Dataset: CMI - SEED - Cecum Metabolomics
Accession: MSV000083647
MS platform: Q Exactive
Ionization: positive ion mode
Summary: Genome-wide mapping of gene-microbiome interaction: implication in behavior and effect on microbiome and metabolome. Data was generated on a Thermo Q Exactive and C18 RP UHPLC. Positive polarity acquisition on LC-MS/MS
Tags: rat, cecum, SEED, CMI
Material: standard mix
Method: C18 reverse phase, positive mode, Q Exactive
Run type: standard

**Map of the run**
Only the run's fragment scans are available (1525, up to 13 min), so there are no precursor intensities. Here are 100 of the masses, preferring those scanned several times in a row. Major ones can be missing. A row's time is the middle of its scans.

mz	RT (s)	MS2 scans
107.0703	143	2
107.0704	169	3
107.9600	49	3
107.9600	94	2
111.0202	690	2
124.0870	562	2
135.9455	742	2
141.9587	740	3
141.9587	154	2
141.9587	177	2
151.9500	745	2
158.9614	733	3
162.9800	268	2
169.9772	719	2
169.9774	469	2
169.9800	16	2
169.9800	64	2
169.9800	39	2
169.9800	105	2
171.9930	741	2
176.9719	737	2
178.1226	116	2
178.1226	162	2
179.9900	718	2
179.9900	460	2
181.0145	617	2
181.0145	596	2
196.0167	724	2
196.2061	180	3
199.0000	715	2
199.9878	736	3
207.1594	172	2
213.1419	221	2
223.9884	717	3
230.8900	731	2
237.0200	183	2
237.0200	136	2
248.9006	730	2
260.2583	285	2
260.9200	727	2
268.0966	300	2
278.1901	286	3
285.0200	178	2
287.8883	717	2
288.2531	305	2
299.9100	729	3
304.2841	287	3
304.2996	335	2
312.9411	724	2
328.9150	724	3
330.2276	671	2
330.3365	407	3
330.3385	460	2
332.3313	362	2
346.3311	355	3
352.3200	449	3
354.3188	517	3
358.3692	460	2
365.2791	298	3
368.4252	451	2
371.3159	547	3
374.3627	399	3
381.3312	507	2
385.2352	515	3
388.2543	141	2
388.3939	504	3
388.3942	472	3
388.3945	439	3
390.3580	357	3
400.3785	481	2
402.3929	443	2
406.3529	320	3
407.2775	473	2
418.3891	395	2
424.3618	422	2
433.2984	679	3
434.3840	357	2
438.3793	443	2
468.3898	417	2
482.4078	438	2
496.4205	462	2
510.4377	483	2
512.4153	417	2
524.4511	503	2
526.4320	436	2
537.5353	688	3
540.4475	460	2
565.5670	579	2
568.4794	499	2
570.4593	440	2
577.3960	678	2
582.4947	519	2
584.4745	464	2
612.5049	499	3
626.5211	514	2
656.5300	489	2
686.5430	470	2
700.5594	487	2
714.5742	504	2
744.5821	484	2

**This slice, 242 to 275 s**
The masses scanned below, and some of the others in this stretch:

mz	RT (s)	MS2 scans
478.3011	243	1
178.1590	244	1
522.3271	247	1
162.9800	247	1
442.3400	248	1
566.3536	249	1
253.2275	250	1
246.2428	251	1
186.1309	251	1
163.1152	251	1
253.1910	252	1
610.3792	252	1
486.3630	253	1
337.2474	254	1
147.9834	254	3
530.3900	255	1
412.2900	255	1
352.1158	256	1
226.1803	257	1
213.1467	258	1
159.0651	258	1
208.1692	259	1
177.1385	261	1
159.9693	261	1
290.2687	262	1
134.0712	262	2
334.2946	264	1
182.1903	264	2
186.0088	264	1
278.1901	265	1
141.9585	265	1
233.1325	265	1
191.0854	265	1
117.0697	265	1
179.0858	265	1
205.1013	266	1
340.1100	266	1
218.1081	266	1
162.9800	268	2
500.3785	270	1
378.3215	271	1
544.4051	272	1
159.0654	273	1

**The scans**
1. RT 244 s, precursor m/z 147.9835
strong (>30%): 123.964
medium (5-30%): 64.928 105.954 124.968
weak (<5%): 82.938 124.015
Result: Reads as inorganic or metal-containing ion. Estimated probability 0.80.

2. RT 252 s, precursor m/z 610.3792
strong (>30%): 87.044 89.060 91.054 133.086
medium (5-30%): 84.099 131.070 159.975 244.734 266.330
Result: Likely OCCOCCOCCOCCOCCOCCOCCOCCOCCOCCOCCOCc1ccccc1 (C29H52O12, [M+NH4]+). Estimated probability 0.73. Likely class: Benzene and substituted derivatives.
Possible structures for C29H52O12 [M+NH4]+ (probability): OCCOCCOCCOCCOCCOCCOCCOCCOCCOCCOCCOCc1ccccc1 (0.73) | none of these (0.27)
Fragment ions: m/z 133.086 C6H13O3+ from *CCOCCOCCO | m/z 131.070 C6H11O3+ | m/z 91.054 C7H7+ benzyl/tropylium | m/z 89.060 C4H9O2+ from *CCOCCO | m/z 87.044 C4H7O2+

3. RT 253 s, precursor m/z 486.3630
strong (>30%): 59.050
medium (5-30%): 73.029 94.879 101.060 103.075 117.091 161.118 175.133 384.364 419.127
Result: C23H52NO9+; most likely C23H48O9 as [M+NH4]+. No structure assigned. Estimated probability 0.96.
Possible structures for C23H48O9 [M+NH4]+ (probability): CC(O)COC(C)COC(C)COC(C)COC(C)COC(C)COC(C)COCCO (in silico) (0.09) | CC(CO)OCC(C)OCC(C)OCC(C)OCC(C)OCC(C)OCC(C)OCCO (in silico) (0.03) | none of these (0.88)
Fragment ions: m/z 175.133 C9H19O3+ | m/z 161.118 C8H17O3+ | m/z 117.091 C6H13O2+ | m/z 103.075 C5H11O2+ | m/z 101.060 C5H9O2+ | m/z 73.029 C3H5O2+ | m/z 59.050 C3H7O+

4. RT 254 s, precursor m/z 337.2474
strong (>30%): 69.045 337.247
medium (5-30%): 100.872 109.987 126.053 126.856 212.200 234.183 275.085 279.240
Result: Fragments with one fitting formula: 69.045 C3H5N2+. Candidate ion formulas, none certain: C19H33N2O3+, score 0.15.

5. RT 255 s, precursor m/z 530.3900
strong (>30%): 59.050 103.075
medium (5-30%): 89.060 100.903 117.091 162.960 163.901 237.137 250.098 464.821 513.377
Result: C25H56NO10+; most likely C25H52O10 as [M+NH4]+. No structure assigned. Estimated probability 0.74.
Possible structures for C25H52O10 [M+NH4]+ (probability): CC(CO)OCC(C)OCC(C)OCC(C)OCC(C)OCC(C)OCC(C)OCCOCCO (in silico) (0.10) | COCC(O)COC(C)COC(C)COC(C)COC(C)COC(C)COC(C)COC(C)CO (0.03) | none of these (0.87)
Fragment ions: m/z 117.091 C6H13O2+ | m/z 103.075 C5H11O2+ | m/z 89.060 C4H9O2+ | m/z 59.050 C3H7O+

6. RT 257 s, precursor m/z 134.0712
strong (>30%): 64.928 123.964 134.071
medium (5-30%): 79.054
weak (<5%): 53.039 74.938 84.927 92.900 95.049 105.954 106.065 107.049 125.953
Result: The ion is C7H8N3+.

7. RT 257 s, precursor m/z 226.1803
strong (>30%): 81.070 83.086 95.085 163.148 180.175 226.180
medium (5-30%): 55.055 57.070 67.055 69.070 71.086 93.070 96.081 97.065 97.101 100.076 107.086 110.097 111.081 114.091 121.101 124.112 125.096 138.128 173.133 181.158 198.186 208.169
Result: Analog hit: FA 13:1;O2 | [M+H-H2O]+ | delta -0.9840 | +HN -O. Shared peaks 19, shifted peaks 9. That gives C13H24NO2+. Probably O replaced by NH (such as acid to amide); the site is not known. The formula is firmer than the structure.
Fragment ions: m/z 226.180 C13H24NO2+ precursor | m/z 181.158 C12H21O+ (CH3NO lost) | m/z 180.175 C12H22N+ (CH2O2 lost) | m/z 163.148 C12H19+ (CH5NO2 lost) | m/z 138.128 C9H16N+ (C4H8O2 lost) | m/z 125.096 C8H13O+ | m/z 124.112 C8H14N+ | m/z 121.101 C9H13+ | m/z 114.091 C6H12NO+ | m/z 111.081 C7H11O+ | m/z 110.097 C7H12N+ | m/z 107.086 C8H11+ | m/z 100.076 C5H10NO+ | m/z 97.101 C7H13+ | m/z 97.065 C6H9O+ | m/z 96.081 C6H10N+ | m/z 95.085 C7H11+ | m/z 93.070 C7H9+ | m/z 83.086 C6H11+ | m/z 81.070 C6H9+ | m/z 71.086 C5H11+ | m/z 69.070 C5H9+ | m/z 67.055 C5H7+ | m/z 57.070 C4H9+ | m/z 55.055 C4H7+

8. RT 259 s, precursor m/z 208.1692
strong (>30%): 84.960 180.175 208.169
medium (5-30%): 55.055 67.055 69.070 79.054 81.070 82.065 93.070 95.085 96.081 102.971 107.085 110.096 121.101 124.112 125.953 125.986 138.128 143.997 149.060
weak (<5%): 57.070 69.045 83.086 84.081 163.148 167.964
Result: Ion formula probably C13H22NO+.

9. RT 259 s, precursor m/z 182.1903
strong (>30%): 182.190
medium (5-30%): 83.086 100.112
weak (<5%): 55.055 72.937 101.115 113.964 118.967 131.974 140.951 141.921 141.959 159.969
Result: The ion is C12H24N+. Estimated probability 1.00. Likely class: Organonitrogen compounds.
Fragment ions: m/z 182.190 C12H24N+ precursor | m/z 100.112 C6H14N+ (C6H10 lost) | m/z 83.086 C6H11+ (C6H13N lost) | m/z 55.055 C4H7+

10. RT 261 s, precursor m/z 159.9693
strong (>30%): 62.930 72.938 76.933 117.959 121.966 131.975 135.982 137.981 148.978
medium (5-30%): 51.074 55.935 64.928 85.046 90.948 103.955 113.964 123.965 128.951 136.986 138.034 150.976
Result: Mass differences fit CO to 131.975, C2H2O to 117.959, CH2O2 to 113.964.

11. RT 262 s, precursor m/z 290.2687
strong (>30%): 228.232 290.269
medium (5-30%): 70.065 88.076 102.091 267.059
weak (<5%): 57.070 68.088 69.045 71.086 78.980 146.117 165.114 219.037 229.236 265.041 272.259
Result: Tentatively 2-[decyl-[2-(2-hydroxyethoxy)ethyl]amino]ethanol, CCCCCCCCCCN(CCO)CCOCCO or a related isomer (C16H35NO3, [M+H]+). Estimated probability 0.68. Likely class: Organonitrogen compounds.
Fragment ions: m/z 290.269 C16H36NO3+ precursor | m/z 272.259 C16H34NO2+ (H2O lost) | m/z 228.232 C14H30NO+ (C2H6O2 lost) | m/z 102.091 C5H12NO+ | m/z 88.076 C4H10NO+ | m/z 70.065 C4H8N+ | m/z 57.070 C4H9+

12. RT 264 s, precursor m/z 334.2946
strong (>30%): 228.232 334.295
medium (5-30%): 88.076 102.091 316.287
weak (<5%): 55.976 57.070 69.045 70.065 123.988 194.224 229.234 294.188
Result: C18H40NO4+; most likely C18H39NO4 as [M+H]+. No structure assigned. Estimated probability 0.96. Likely class: Organonitrogen compounds.
Possible structures for C18H39NO4 [M+H]+ (probability): CCCCCCCCCCN(CCO)CCOCCOCCO (in silico) (0.17) | none of these (0.83)
Fragment ions: m/z 334.295 C18H40NO4+ precursor | m/z 228.232 C14H30NO+ | m/z 102.091 C5H12NO+ | m/z 88.076 C4H10NO+ | m/z 70.065 C4H8N+

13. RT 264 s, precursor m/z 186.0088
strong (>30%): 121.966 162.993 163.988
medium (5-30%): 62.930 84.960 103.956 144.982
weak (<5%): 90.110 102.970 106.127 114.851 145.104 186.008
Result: Reads as inorganic or metal-containing ion. Estimated probability 0.80.

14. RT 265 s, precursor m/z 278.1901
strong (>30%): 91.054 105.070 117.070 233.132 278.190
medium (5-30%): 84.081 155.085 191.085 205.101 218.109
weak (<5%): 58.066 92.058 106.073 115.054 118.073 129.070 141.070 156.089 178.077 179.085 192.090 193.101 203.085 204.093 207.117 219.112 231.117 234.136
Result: [M+H]+, C20H23N, CN(C)CCC=C1c2ccccc2CCc2ccccc21, Amitriptyline [level 2].
Fragment ions: m/z 278.190 C20H24N+ precursor | m/z 233.132 C18H17+ (C2H7N lost) | m/z 218.109 C17H14+• | m/z 207.117 C16H15+ from *C=C1c2ccccc2CCc2ccccc21 | m/z 205.101 C16H13+ from *C=C1c2ccccc2CCc2ccccc21 | m/z 193.101 C15H13+ (C5H11N lost) | m/z 191.085 C15H11+ (C5H13N lost) | m/z 179.085 C14H11+ (C6H13N lost) | m/z 155.085 C12H11+ | m/z 141.070 C11H9+ | m/z 129.070 C10H9+ | m/z 117.070 C9H9+ | m/z 115.054 C9H7+ | m/z 105.070 C8H9+ | m/z 91.054 C7H7+ benzyl/tropylium | m/z 84.081 C5H10N+ | m/z 58.066 C3H8N+ dimethyliminium

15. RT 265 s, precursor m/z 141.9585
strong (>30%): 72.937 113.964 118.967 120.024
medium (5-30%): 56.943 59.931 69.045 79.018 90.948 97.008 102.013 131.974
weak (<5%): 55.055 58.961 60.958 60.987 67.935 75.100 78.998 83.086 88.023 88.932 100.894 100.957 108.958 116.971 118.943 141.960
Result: Reads as inorganic or metal-containing ion. Estimated probability 0.80.

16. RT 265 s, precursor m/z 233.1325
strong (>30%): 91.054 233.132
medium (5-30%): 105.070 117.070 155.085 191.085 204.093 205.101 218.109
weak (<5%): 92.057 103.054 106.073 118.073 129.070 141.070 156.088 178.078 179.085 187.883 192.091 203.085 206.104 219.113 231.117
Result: The ion is C18H17+. Estimated probability 1.00.
Fragment ions: m/z 233.132 C18H17+ precursor | m/z 218.109 C17H14+• | m/z 205.101 C16H13+ (C2H4 lost) | m/z 204.093 C16H12+• | m/z 203.085 C16H11+ (C2H6 lost) | m/z 191.085 C15H11+ (C3H6 lost) | m/z 155.085 C12H11+ (C6H6 lost) | m/z 129.070 C10H9+ | m/z 117.070 C9H9+ | m/z 105.070 C8H9+ | m/z 91.054 C7H7+

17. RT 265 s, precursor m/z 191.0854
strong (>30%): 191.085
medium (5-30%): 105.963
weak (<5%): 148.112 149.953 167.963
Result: Ion formula probably C15H11+. May be an in-source fragment.

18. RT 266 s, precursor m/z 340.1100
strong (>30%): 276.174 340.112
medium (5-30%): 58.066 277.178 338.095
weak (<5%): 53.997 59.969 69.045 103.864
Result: Fragments with one fitting formula: 69.045 C3H5N2+, 58.066 C3H8N+.

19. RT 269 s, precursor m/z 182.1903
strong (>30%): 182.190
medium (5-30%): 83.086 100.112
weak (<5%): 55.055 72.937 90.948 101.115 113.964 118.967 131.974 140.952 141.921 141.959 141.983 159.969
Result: The ion is C12H24N+. Estimated probability 1.00.
Fragment ions: m/z 182.190 C12H24N+ precursor | m/z 100.112 C6H14N+ (C6H10 lost) | m/z 83.086 C6H11+ (C6H13N lost) | m/z 55.055 C4H7+

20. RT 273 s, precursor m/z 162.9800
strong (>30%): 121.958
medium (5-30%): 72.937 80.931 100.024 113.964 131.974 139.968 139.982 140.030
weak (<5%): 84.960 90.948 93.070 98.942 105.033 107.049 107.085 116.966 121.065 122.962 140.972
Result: Reads as inorganic or metal-containing ion. Estimated probability 0.80.

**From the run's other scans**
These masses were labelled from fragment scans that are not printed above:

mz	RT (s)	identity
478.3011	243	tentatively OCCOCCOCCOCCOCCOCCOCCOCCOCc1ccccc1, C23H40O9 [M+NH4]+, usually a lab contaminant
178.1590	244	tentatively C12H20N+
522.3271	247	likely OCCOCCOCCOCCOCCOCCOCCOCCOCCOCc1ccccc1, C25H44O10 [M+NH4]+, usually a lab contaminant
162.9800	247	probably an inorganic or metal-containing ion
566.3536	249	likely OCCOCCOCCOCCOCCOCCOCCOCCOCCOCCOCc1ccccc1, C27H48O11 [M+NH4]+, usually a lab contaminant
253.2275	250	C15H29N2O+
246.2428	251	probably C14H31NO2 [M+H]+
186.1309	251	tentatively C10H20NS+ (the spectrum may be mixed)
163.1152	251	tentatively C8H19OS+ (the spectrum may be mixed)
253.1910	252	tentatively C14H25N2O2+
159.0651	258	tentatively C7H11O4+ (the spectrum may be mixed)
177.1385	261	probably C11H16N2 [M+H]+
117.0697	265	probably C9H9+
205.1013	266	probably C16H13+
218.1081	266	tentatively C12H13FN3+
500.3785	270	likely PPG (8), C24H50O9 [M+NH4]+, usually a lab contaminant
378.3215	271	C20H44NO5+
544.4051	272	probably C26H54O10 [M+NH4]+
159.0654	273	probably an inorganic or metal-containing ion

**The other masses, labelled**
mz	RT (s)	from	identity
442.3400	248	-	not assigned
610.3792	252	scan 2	likely OCCOCCOCCOCCOCCOCCOCCOCCOCCOCCOCCOCc1ccccc1, C29H52O12 [M+NH4]+, usually a lab contaminant
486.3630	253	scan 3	probably C23H48O9 [M+NH4]+
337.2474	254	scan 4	not assigned
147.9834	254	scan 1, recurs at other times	probably an inorganic or metal-containing ion (perhaps background, or a peak's tail)
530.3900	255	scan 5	probably C25H52O10 [M+NH4]+
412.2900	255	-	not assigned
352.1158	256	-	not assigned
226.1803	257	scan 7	C13H24NO2+
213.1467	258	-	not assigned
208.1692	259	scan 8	tentatively C13H22NO+
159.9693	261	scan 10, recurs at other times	not assigned (perhaps background, or a peak's tail)
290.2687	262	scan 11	tentatively 2-[decyl-[2-(2-hydroxyethoxy)ethyl]amino]ethanol or an isomer, C16H35NO3 [M+H]+, usually a lab contaminant
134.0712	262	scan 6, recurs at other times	probably C7H8N3+ (perhaps background, or a peak's tail)
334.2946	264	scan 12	probably C18H39NO4 [M+H]+
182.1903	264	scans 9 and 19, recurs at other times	C12H24N+ (perhaps background, or a peak's tail)
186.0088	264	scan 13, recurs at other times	probably an inorganic or metal-containing ion (perhaps background, or a peak's tail)
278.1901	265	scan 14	putatively Amitriptyline, C20H23N [M+H]+
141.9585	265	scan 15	probably an inorganic or metal-containing ion
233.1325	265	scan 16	C18H17+
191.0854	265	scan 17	tentatively C15H11+
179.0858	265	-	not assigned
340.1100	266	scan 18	not assigned
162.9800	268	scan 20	probably an inorganic or metal-containing ion